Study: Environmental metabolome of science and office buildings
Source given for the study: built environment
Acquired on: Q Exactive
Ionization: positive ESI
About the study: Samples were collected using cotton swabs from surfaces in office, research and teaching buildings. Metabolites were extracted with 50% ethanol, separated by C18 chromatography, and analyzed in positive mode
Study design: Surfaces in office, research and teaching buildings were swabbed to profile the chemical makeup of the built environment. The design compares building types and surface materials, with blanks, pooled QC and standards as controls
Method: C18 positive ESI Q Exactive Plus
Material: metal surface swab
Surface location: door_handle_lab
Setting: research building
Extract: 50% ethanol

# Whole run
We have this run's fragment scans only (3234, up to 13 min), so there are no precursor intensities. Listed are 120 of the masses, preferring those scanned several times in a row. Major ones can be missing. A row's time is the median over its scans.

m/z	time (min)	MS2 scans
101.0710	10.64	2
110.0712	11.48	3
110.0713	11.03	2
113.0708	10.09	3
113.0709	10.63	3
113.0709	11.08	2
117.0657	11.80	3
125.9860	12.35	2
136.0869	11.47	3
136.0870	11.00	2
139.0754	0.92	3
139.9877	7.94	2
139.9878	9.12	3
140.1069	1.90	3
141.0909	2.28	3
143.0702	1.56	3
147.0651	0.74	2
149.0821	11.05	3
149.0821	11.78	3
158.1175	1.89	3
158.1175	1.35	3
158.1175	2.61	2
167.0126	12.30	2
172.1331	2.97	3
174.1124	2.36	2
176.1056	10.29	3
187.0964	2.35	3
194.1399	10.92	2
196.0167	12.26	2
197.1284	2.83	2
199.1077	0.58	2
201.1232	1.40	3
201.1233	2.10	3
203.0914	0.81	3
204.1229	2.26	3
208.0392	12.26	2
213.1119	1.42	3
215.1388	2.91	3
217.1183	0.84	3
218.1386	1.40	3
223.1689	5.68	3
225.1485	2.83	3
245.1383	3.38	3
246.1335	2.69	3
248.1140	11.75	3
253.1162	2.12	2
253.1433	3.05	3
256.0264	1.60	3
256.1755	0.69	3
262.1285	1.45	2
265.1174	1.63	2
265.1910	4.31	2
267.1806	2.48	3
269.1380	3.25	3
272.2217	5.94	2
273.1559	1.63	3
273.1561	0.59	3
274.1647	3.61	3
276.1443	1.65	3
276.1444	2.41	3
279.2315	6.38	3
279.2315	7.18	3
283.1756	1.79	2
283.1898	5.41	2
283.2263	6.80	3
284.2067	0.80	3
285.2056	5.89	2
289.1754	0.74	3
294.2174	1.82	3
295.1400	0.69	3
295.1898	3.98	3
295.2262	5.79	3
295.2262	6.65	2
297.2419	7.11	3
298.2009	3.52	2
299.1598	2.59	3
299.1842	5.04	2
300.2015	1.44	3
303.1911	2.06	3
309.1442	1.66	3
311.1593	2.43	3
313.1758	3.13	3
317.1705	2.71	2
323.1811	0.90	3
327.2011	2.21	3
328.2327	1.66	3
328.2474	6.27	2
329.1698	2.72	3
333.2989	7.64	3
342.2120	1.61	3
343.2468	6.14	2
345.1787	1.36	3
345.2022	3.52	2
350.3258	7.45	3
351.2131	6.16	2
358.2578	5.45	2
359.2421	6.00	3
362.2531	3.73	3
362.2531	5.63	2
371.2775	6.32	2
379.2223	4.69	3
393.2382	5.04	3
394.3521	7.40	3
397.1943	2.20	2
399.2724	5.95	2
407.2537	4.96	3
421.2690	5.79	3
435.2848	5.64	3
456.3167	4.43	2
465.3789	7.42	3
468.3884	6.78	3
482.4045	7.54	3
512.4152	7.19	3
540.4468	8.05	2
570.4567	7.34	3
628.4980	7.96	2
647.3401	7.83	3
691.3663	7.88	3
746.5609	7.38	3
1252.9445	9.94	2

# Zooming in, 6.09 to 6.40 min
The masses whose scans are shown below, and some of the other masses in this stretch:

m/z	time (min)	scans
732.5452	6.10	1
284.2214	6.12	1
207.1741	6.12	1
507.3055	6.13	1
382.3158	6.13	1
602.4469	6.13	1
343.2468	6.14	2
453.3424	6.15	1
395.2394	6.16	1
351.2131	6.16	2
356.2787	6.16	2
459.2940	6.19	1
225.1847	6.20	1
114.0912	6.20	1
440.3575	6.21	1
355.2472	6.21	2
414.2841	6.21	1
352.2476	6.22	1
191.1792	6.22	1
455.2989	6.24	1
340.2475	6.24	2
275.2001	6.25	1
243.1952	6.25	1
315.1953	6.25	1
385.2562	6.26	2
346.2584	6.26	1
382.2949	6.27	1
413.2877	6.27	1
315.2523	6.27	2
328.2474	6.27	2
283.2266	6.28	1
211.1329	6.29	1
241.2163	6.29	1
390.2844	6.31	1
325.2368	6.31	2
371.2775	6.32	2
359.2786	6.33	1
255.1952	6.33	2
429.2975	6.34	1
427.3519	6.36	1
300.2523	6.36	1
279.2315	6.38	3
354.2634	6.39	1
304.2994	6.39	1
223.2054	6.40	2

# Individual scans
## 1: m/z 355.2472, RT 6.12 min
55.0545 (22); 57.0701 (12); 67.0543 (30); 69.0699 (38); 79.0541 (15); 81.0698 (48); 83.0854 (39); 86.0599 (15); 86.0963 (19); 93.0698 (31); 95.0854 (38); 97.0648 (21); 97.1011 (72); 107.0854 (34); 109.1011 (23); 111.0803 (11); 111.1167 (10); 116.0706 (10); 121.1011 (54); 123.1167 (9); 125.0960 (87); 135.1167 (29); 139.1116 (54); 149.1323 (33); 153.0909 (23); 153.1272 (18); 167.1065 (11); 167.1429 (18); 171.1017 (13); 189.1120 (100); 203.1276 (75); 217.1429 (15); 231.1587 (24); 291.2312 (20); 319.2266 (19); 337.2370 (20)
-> Precursor loses H2O to 337.2370, 2 H2O to 319.2266, CH2O2 + H2O to 291.2312. By mass alone: 171.1017 C9H15O3+, 167.1429 C11H19O+, 153.1272 C10H17O+, 149.1323 C11H17+, 139.1116 C9H15O+, 135.1167 C10H15+, 125.0960 C8H13O+, 123.1167 C9H15+, 121.1011 C9H13+, 116.0706 C5H10NO2+, 111.1167 C8H15+, 111.0803 C7H11O+, 109.1011 C8H13+, 107.0854 C8H11+, 97.1011 C7H13+, 97.0648 C6H9O+, 95.0854 C7H11+, 93.0698 C7H9+, 86.0963 C5H12N+, 86.0599 C4H8NO+, 83.0854 C6H11+, 81.0698 C6H9+, 79.0541 C6H7+, 69.0699 C5H9+, 67.0543 C5H7+, 57.0701 C4H9+, 55.0545 C4H7+.

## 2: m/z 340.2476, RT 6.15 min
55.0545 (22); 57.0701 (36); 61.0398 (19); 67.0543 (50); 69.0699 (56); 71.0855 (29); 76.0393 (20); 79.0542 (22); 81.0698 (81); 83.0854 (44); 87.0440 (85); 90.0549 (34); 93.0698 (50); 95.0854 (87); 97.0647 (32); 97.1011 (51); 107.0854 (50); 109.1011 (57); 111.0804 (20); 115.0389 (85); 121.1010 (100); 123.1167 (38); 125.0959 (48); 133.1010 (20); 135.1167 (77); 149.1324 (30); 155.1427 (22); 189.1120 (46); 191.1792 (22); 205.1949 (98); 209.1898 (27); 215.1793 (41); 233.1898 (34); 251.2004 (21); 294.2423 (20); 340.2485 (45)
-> Ion formula C19H34NO4+; adduct and structure open.
Fragment ions: 55.0545 C4H7+; 57.0701 C4H9+; 67.0543 C5H7+; 69.0699 C5H9+; 71.0855 C5H11+; 76.0393 C2H6NO2+; 79.0542 C6H7+; 81.0698 C6H9+; 83.0854 C6H11+; 87.0440 C4H7O2+; 90.0549 C3H8NO2+; 93.0698 C7H9+; 95.0854 C7H11+; 97.0647 C6H9O+; 97.1011 C7H13+; 107.0854 C8H11+; 109.1011 C8H13+; 111.0804 C7H11O+; 115.0389 C5H7O3+; 121.1010 C9H13+; 123.1167 C9H15+; 125.0959 C8H13O+; 133.1010 C10H13+; 135.1167 C10H15+; 149.1324 C11H17+; 155.1427 C10H19O+; 189.1120 C9H17O4+; 191.1792 C14H23+; 205.1949 C15H25+; 209.1898 C14H25O+; 215.1793 C16H23+; 233.1898 C16H25O+; 251.2004 C16H27O2+; 294.2423 C18H32NO2+; 340.2485 precursor

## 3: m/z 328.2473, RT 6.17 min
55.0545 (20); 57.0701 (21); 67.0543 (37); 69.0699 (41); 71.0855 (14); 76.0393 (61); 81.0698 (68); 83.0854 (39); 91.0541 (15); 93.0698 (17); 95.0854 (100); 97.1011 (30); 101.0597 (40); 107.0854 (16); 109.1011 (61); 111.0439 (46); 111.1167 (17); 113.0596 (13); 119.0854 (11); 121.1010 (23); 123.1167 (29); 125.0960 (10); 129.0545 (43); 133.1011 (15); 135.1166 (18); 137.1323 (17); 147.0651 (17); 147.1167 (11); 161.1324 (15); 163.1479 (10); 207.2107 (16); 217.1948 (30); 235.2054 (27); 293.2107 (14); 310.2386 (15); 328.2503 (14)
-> Ion formula C18H34NO4+; adduct and structure open.
Fragment ions: 55.0545 C4H7+; 57.0701 C4H9+; 67.0543 C5H7+; 69.0699 C5H9+; 71.0855 C5H11+; 81.0698 C6H9+; 83.0854 C6H11+; 91.0541 C7H7+; 93.0698 C7H9+; 95.0854 C7H11+; 97.1011 C7H13+; 101.0597 C5H9O2+; 107.0854 C8H11+; 109.1011 C8H13+; 111.0439 C6H7O2+; 111.1167 C8H15+; 113.0596 C6H9O2+; 119.0854 C9H11+; 121.1010 C9H13+; 123.1167 C9H15+; 125.0960 C8H13O+; 129.0545 C6H9O3+; 133.1011 C10H13+; 135.1166 C10H15+; 137.1323 C10H17+; 147.0651 C6H11O4+; 147.1167 C11H15+; 161.1324 C12H17+; 163.1479 C12H19+; 207.2107 C15H27+; 217.1948 C16H25+; 235.2054 C16H27O+; 293.2107 C18H29O3+; 310.2386 C18H32NO3+; 328.2503 precursor

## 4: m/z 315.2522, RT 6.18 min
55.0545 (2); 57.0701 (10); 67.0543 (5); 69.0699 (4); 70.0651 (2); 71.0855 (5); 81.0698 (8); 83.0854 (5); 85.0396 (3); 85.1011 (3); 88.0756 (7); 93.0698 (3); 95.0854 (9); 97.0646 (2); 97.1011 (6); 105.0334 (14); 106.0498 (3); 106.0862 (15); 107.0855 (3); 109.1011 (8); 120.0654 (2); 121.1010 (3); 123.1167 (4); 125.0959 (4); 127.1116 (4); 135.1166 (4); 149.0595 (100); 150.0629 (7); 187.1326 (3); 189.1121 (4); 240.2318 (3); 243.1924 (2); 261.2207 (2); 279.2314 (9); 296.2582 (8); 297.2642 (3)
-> Likely formula C18H34O4 ([M+H]+, ion C18H35O4+).

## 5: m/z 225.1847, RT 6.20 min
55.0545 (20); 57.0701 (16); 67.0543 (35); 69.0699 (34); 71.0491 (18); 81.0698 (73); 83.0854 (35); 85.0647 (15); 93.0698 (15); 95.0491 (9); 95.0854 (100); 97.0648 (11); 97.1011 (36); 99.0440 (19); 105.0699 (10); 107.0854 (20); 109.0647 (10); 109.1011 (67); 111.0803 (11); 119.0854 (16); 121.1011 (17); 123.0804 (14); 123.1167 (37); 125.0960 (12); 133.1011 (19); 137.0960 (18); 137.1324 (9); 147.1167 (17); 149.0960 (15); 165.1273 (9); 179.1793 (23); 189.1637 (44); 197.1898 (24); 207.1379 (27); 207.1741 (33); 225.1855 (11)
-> Ion formula C14H25O2+; adduct and structure open.
Fragment ions: 55.0545 C4H7+; 57.0701 C4H9+; 67.0543 C5H7+; 69.0699 C5H9+; 71.0491 C4H7O+; 81.0698 C6H9+; 83.0854 C6H11+; 85.0647 C5H9O+; 93.0698 C7H9+; 95.0491 C6H7O+; 95.0854 C7H11+; 97.0648 C6H9O+; 97.1011 C7H13+; 99.0440 C5H7O2+; 105.0699 C8H9+; 107.0854 C8H11+; 109.0647 C7H9O+; 109.1011 C8H13+; 111.0803 C7H11O+; 119.0854 C9H11+; 121.1011 C9H13+; 123.0804 C8H11O+; 123.1167 C9H15+; 125.0960 C8H13O+; 137.0960 C9H13O+; 137.1324 C10H17+; 147.1167 C11H15+; 165.1273 C11H17O+; 179.1793 C13H23+; 189.1637 C14H21+; 197.1898 C13H25O+; 207.1741 C14H23O+; 225.1855 precursor

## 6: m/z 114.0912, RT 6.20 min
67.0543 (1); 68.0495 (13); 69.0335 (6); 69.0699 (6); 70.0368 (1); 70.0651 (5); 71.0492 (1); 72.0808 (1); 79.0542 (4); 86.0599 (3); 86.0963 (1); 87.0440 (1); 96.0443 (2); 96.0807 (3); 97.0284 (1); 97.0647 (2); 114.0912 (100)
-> Ion formula C6H12NO+; adduct and structure open.
Fragment ions: 67.0543 C5H7+; 68.0495 C4H6N+; 69.0335 C4H5O+; 69.0699 C5H9+; 70.0651 C4H8N+; 71.0492 C4H7O+; 72.0808 C4H10N+; 79.0542 C6H7+; 86.0599 C4H8NO+; 86.0963 C5H12N+; 96.0807 C6H10N+; 97.0647 C6H9O+; 114.0912 precursor

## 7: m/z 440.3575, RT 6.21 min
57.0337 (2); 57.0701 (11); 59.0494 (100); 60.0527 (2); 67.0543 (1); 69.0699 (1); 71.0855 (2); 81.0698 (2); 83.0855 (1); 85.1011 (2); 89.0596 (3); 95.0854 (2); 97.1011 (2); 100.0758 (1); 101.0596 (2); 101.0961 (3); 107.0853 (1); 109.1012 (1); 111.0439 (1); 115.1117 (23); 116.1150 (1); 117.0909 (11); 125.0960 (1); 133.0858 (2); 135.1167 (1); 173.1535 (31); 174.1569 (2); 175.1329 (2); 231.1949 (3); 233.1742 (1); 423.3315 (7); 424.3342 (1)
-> Likely formula C22H46O7 ([M+NH4]+, ion C22H50NO7+). Class: Organooxygen compounds.
Chance of each structure for C22H46O7 [M+NH4]+: 29% CCCCOCC(C)OCC(C)OCC(C)OCC(C)OCC(C)OCC(C)O; 18% CCCCOC(C)COC(C)COC(C)COC(C)COC(C)COC(C)CO; 4% CC(C)COC(C)COC(C)COC(C)COC(C)COC(C)COC(C)CO; 49% not listed
Fragment ions: 57.0701 C4H9+; 59.0494 C3H7O+; 115.1117 C7H15O+; 117.0909 C6H13O2+; 173.1535 C10H21O2+; 423.3315 C22H47O7+

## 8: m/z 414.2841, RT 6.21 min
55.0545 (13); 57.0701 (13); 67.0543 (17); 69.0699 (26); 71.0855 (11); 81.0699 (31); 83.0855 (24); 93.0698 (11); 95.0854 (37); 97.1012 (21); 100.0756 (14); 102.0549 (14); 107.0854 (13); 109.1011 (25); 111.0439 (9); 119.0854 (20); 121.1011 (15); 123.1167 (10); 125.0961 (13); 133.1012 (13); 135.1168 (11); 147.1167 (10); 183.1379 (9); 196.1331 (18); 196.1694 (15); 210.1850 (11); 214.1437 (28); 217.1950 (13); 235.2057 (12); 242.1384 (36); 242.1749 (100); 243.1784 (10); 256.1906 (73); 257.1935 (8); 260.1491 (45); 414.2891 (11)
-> Tentative composition C22H40NO6+.
Fragment ions: 55.0545 C4H7+; 57.0701 C4H9+; 67.0543 C5H7+; 69.0699 C5H9+; 71.0855 C5H11+; 81.0699 C6H9+; 83.0855 C6H11+; 93.0698 C7H9+; 95.0854 C7H11+; 97.1012 C7H13+; 100.0756 C5H10NO+; 102.0549 C4H8NO2+; 107.0854 C8H11+; 109.1011 C8H13+; 111.0439 C6H7O2+; 119.0854 C9H11+; 121.1011 C9H13+; 123.1167 C9H15+; 125.0961 C8H13O+; 133.1012 C10H13+; 135.1168 C10H15+; 147.1167 C11H15+; 183.1379 C11H19O2+; 196.1331 C11H18NO2+; 196.1694 C12H22NO+; 210.1850 C13H24NO+; 214.1437 C11H20NO3+; 217.1950 C16H25+; 235.2057 C16H27O+; 242.1384 C12H20NO4+; 242.1749 C13H24NO3+; 256.1906 C14H26NO3+; 260.1491 C12H22NO5+; 414.2891 precursor

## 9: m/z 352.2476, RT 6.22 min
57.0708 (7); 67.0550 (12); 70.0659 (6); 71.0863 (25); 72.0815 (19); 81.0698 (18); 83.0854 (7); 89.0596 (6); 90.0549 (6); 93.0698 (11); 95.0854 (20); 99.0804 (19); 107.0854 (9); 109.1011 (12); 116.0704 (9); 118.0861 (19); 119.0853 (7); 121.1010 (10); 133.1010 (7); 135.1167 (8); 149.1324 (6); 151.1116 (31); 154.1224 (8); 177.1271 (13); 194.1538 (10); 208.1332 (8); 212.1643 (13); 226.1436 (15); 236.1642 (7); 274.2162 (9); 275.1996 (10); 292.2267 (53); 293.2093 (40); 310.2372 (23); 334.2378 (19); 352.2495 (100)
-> Ion formula C20H34NO4+; adduct and structure open.
Fragment ions: 57.0708 C4H9+; 67.0550 C5H7+; 70.0659 C4H8N+; 71.0863 C5H11+; 72.0815 C4H10N+; 81.0698 C6H9+; 83.0854 C6H11+; 90.0549 C3H8NO2+; 93.0698 C7H9+; 95.0854 C7H11+; 99.0804 C6H11O+; 107.0854 C8H11+; 109.1011 C8H13+; 116.0704 C5H10NO2+; 118.0861 C5H12NO2+; 119.0853 C9H11+; 121.1010 C9H13+; 133.1010 C10H13+; 135.1167 C10H15+; 149.1324 C11H17+; 151.1116 C10H15O+; 154.1224 C9H16NO+; 177.1271 C12H17O+; 194.1538 C12H20NO+; 208.1332 C12H18NO2+; 212.1643 C12H22NO2+; 226.1436 C12H20NO3+; 236.1642 C14H22NO2+; 274.2162 C18H28NO+; 275.1996 C18H27O2+; 292.2267 C18H30NO2+; 310.2372 C18H32NO3+; 334.2378 C20H32NO3+; 352.2495 precursor

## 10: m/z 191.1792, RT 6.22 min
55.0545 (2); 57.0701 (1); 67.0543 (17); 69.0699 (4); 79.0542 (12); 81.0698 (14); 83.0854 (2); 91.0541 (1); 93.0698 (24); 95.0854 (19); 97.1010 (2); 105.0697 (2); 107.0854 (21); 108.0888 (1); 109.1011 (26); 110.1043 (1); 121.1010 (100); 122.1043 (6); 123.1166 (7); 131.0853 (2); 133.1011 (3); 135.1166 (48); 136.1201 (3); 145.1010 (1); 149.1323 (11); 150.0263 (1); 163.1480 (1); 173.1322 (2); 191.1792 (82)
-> Ion formula C14H23+; adduct and structure open.
Fragment ions: 67.0543 C5H7+; 79.0542 C6H7+; 81.0698 C6H9+; 93.0698 C7H9+; 95.0854 C7H11+; 107.0854 C8H11+; 109.1011 C8H13+; 121.1010 C9H13+; 123.1166 C9H15+; 135.1166 C10H15+; 149.1323 C11H17+; 191.1792 precursor

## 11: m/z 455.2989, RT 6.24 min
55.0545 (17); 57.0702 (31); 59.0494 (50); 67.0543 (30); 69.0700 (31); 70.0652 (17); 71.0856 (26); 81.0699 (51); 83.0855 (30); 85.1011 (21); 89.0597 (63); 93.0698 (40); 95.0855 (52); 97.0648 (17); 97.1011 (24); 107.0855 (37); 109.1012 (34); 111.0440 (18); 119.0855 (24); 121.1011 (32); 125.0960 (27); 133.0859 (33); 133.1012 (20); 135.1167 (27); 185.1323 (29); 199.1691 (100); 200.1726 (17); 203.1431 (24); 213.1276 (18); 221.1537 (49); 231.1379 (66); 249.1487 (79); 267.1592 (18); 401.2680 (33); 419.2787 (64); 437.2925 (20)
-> Precursor loses 2 H2O to 419.2787, 3 H2O to 401.2680. By mass alone: 135.1167 C10H15+, 133.1012 C10H13+, 133.0859 C6H13O3+, 125.0960 C8H13O+, 121.1011 C9H13+, 119.0855 C9H11+, 111.0440 C6H7O2+, 109.1012 C8H13+, 107.0855 C8H11+, 97.1011 C7H13+, 97.0648 C6H9O+, 95.0855 C7H11+, 93.0698 C7H9+, 89.0597 C4H9O2+, 85.1011 C6H13+, 83.0855 C6H11+, 81.0699 C6H9+, 71.0856 C5H11+, 70.0652 C4H8N+, 69.0700 C5H9+, 67.0543 C5H7+, 59.0494 C3H7O+, 57.0702 C4H9+, 55.0545 C4H7+.

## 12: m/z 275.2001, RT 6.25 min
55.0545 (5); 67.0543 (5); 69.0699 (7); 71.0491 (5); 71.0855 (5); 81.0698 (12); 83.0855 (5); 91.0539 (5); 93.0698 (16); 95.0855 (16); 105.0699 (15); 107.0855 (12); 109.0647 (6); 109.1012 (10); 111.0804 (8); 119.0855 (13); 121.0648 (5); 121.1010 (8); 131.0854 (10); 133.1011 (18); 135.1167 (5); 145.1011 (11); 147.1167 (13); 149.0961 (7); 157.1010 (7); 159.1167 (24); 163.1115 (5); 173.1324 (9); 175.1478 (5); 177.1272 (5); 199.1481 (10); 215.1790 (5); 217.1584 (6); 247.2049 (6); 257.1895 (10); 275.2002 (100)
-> Ion formula C18H27O2+; adduct and structure open. Class: Fatty Acyls.
Fragment ions: 55.0545 C4H7+; 67.0543 C5H7+; 69.0699 C5H9+; 71.0491 C4H7O+; 71.0855 C5H11+; 81.0698 C6H9+; 83.0855 C6H11+; 91.0539 C7H7+; 93.0698 C7H9+; 95.0855 C7H11+; 105.0699 C8H9+; 107.0855 C8H11+; 109.0647 C7H9O+; 109.1012 C8H13+; 111.0804 C7H11O+; 119.0855 C9H11+; 121.0648 C8H9O+; 121.1010 C9H13+; 131.0854 C10H11+; 133.1011 C10H13+; 135.1167 C10H15+; 145.1011 C11H13+; 147.1167 C11H15+; 149.0961 C10H13O+; 157.1010 C12H13+; 159.1167 C12H15+; 163.1115 C11H15O+; 173.1324 C13H17+; 175.1478 C13H19+; 177.1272 C12H17O+; 199.1481 C15H19+; 215.1790 C16H23+; 217.1584 C15H21O+; 247.2049 C17H27O+; 257.1895 C18H25O+; 275.2002 precursor

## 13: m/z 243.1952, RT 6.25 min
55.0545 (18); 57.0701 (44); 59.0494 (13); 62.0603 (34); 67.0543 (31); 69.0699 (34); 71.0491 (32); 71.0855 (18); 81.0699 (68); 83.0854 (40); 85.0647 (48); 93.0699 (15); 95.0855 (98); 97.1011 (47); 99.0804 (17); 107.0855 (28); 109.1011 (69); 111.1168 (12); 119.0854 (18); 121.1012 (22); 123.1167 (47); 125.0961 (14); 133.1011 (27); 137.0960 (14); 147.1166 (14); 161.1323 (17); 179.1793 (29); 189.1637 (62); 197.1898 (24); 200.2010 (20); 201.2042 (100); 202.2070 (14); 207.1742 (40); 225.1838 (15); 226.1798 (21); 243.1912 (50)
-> Precursor loses 2 H2O to 207.1742, CH2O2 to 197.1898, 3 H2O to 189.1637, CH2O2 + H2O to 179.1793. By mass alone: 125.0961 C8H13O+, 123.1167 C9H15+, 111.1168 C8H15+, 109.1011 C8H13+, 99.0804 C6H11O+, 97.1011 C7H13+, 95.0855 C7H11+, 85.0647 C5H9O+, 83.0854 C6H11+, 81.0699 C6H9+, 71.0855 C5H11+, 71.0491 C4H7O+, 69.0699 C5H9+, 67.0543 C5H7+, 59.0494 C3H7O+, 57.0701 C4H9+, 55.0545 C4H7+.

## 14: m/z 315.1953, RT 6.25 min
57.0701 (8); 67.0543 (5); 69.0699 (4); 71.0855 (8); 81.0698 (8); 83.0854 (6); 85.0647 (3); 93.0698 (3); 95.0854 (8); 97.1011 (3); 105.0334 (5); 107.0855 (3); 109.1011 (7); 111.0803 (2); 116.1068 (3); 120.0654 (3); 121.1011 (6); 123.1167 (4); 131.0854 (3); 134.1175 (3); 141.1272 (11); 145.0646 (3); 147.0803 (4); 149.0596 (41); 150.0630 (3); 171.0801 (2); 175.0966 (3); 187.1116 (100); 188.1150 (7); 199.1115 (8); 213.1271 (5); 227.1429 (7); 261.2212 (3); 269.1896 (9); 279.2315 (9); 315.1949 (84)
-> Ion formula C20H27O3+; adduct and structure open. Class: Prenol lipids.
Fragment ions: 57.0701 C4H9+; 67.0543 C5H7+; 71.0855 C5H11+; 81.0698 C6H9+; 83.0854 C6H11+; 95.0854 C7H11+; 105.0334 C7H5O+; 109.1011 C8H13+; 121.1011 C9H13+; 123.1167 C9H15+; 141.1272 C9H17O+; 149.0596 C9H9O2+; 187.1116 C13H15O+; 199.1115 C14H15O+; 213.1271 C15H17O+; 227.1429 C16H19O+; 269.1896 C19H25O+; 315.1949 precursor

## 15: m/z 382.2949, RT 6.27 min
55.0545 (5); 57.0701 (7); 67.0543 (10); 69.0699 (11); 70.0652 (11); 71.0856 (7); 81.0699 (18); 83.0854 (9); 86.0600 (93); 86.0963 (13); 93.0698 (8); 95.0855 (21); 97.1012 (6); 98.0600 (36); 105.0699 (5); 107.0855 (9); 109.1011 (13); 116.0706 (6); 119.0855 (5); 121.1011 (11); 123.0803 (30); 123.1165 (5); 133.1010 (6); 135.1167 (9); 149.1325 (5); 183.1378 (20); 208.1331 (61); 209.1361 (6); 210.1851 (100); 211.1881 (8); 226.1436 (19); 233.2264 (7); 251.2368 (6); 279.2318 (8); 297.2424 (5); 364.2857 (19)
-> Ion formula C22H40NO4+; adduct and structure open.
Fragment ions: 55.0545 C4H7+; 57.0701 C4H9+; 67.0543 C5H7+; 69.0699 C5H9+; 70.0652 C4H8N+; 71.0856 C5H11+; 81.0699 C6H9+; 83.0854 C6H11+; 86.0600 C4H8NO+; 86.0963 C5H12N+; 93.0698 C7H9+; 95.0855 C7H11+; 97.1012 C7H13+; 98.0600 C5H8NO+; 105.0699 C8H9+; 107.0855 C8H11+; 109.1011 C8H13+; 116.0706 C5H10NO2+; 119.0855 C9H11+; 121.1011 C9H13+; 123.0803 C8H11O+; 123.1165 C9H15+; 133.1010 C10H13+; 135.1167 C10H15+; 149.1325 C11H17+; 183.1378 C11H19O2+; 208.1331 C12H18NO2+; 210.1851 C13H24NO+; 226.1436 C12H20NO3+; 233.2264 C17H29+; 251.2368 C17H31O+; 279.2318 C18H31O2+; 297.2424 C18H33O3+; 364.2857 C22H38NO3+

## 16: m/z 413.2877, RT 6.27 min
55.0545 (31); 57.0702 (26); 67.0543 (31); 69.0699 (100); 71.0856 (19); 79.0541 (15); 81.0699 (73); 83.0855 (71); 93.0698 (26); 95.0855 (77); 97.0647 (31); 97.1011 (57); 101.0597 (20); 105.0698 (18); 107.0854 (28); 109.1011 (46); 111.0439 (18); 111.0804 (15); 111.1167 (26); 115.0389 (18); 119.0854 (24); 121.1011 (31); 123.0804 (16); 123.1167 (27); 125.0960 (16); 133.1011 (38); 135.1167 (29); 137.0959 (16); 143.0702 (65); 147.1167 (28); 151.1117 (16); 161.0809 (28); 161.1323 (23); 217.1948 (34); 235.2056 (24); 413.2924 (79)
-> By mass alone: 161.1323 C12H17+, 161.0809 C7H13O4+, 151.1117 C10H15O+, 147.1167 C11H15+, 143.0702 C7H11O3+, 137.0959 C9H13O+, 135.1167 C10H15+, 133.1011 C10H13+, 125.0960 C8H13O+, 123.1167 C9H15+, 123.0804 C8H11O+, 121.1011 C9H13+, 119.0854 C9H11+, 115.0389 C5H7O3+, 111.1167 C8H15+, 111.0804 C7H11O+, 111.0439 C6H7O2+, 109.1011 C8H13+, 107.0854 C8H11+, 105.0698 C8H9+, 101.0597 C5H9O2+, 97.1011 C7H13+, 97.0647 C6H9O+, 95.0855 C7H11+, 93.0698 C7H9+, 83.0855 C6H11+, 81.0699 C6H9+, 79.0541 C6H7+, 71.0856 C5H11+, 69.0699 C5H9+, 67.0543 C5H7+, 57.0702 C4H9+, 55.0545 C4H7+.

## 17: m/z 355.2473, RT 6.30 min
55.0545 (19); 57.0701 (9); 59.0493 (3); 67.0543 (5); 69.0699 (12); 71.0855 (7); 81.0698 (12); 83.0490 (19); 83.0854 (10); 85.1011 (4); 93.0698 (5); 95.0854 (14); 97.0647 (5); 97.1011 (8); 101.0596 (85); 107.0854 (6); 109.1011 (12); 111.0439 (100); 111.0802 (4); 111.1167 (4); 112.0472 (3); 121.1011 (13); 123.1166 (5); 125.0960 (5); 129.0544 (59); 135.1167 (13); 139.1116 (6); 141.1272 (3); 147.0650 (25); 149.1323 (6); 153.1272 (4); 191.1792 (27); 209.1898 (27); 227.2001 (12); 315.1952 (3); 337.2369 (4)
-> Ion formula C20H35O5+; adduct and structure open.
Fragment ions: 55.0545 C4H7+; 57.0701 C4H9+; 67.0543 C5H7+; 69.0699 C5H9+; 71.0855 C5H11+; 81.0698 C6H9+; 83.0490 C5H7O+; 83.0854 C6H11+; 93.0698 C7H9+; 95.0854 C7H11+; 97.0647 C6H9O+; 97.1011 C7H13+; 101.0596 C5H9O2+; 107.0854 C8H11+; 109.1011 C8H13+; 111.0439 C6H7O2+; 111.0802 C7H11O+; 111.1167 C8H15+; 121.1011 C9H13+; 123.1166 C9H15+; 125.0960 C8H13O+; 129.0544 C6H9O3+; 135.1167 C10H15+; 139.1116 C9H15O+; 147.0650 C6H11O4+; 149.1323 C11H17+; 191.1792 C14H23+; 209.1898 C14H25O+; 227.2001 C14H27O2+

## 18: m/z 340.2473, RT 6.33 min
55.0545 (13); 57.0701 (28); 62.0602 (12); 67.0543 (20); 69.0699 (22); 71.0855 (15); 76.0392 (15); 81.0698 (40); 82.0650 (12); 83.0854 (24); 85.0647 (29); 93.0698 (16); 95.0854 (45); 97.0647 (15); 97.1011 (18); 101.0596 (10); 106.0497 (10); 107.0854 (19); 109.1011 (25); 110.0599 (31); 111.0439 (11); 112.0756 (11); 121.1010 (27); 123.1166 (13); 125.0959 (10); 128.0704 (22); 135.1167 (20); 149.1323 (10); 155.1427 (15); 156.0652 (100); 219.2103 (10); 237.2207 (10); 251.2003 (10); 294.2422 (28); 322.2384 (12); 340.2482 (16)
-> Ion formula C19H34NO4+; adduct and structure open.
Fragment ions: 55.0545 C4H7+; 57.0701 C4H9+; 62.0602 C2H8NO+; 67.0543 C5H7+; 69.0699 C5H9+; 71.0855 C5H11+; 76.0392 C2H6NO2+; 81.0698 C6H9+; 82.0650 C5H8N+; 83.0854 C6H11+; 85.0647 C5H9O+; 93.0698 C7H9+; 95.0854 C7H11+; 97.0647 C6H9O+; 97.1011 C7H13+; 101.0596 C5H9O2+; 106.0497 C3H8NO3+; 107.0854 C8H11+; 109.1011 C8H13+; 110.0599 C6H8NO+; 111.0439 C6H7O2+; 112.0756 C6H10NO+; 121.1010 C9H13+; 123.1166 C9H15+; 125.0959 C8H13O+; 128.0704 C6H10NO2+; 135.1167 C10H15+; 149.1323 C11H17+; 155.1427 C10H19O+; 156.0652 C7H10NO3+; 219.2103 C16H27+; 237.2207 C16H29O+; 251.2003 C16H27O2+; 294.2422 C18H32NO2+; 322.2384 C19H32NO3+; 340.2482 precursor

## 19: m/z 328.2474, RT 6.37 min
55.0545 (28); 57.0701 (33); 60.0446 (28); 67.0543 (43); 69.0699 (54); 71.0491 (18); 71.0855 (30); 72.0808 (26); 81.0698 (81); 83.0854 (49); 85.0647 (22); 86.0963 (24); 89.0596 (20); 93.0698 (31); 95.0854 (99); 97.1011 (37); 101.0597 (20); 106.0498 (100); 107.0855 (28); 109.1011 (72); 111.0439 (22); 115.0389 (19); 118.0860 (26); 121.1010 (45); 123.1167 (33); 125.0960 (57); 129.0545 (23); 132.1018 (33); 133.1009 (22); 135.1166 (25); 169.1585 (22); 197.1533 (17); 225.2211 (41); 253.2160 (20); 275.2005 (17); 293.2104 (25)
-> Ion formula C18H34NO4+; adduct and structure open.
Fragment ions: 55.0545 C4H7+; 57.0701 C4H9+; 60.0446 C2H6NO+; 67.0543 C5H7+; 69.0699 C5H9+; 71.0491 C4H7O+; 71.0855 C5H11+; 72.0808 C4H10N+; 81.0698 C6H9+; 83.0854 C6H11+; 85.0647 C5H9O+; 86.0963 C5H12N+; 93.0698 C7H9+; 95.0854 C7H11+; 97.1011 C7H13+; 101.0597 C5H9O2+; 106.0498 C3H8NO3+; 107.0855 C8H11+; 109.1011 C8H13+; 111.0439 C6H7O2+; 115.0389 C5H7O3+; 118.0860 C5H12NO2+; 121.1010 C9H13+; 123.1167 C9H15+; 125.0960 C8H13O+; 129.0545 C6H9O3+; 132.1018 C6H14NO2+; 133.1009 C10H13+; 135.1166 C10H15+; 169.1585 C11H21O+; 197.1533 C12H21O2+; 225.2211 C15H29O+; 253.2160 C16H29O2+; 275.2005 C18H27O2+; 293.2104 C18H29O3+

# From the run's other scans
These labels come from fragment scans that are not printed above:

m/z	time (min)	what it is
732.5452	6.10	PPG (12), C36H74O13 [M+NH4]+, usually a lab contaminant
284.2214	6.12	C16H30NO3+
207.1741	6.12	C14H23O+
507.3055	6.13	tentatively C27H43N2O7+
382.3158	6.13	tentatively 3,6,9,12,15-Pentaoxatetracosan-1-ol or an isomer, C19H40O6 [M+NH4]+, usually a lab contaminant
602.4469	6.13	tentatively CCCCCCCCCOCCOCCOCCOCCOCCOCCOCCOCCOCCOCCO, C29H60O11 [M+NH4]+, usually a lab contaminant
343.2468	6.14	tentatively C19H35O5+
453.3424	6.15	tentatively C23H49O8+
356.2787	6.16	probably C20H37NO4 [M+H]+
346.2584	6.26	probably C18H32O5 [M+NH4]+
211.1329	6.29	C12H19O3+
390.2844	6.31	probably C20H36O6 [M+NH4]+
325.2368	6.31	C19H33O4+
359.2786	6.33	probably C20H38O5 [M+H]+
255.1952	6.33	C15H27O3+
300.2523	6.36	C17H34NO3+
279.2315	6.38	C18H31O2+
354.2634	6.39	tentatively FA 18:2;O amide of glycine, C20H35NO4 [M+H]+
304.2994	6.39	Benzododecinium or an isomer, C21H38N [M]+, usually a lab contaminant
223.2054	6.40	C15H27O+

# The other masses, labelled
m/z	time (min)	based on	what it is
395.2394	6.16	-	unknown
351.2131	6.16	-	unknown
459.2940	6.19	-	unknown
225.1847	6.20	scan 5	C14H25O2+
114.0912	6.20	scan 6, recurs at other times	C6H12NO+ (perhaps background, or a peak's tail)
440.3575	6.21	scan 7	probably C22H46O7 [M+NH4]+
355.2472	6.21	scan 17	C20H35O5+, in a PEG-type series, so probably a contaminant
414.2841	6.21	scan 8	tentatively C22H40NO6+
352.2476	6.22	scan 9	C20H34NO4+
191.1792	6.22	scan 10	C14H23+
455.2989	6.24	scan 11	unknown
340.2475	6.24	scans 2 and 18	C19H34NO4+
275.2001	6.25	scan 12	C18H27O2+
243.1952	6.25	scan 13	unknown
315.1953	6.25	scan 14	C20H27O3+
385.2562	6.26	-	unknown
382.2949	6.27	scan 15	C22H40NO4+
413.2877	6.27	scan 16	unknown
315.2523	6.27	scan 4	probably C18H34O4 [M+H]+
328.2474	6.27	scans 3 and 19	C18H34NO4+
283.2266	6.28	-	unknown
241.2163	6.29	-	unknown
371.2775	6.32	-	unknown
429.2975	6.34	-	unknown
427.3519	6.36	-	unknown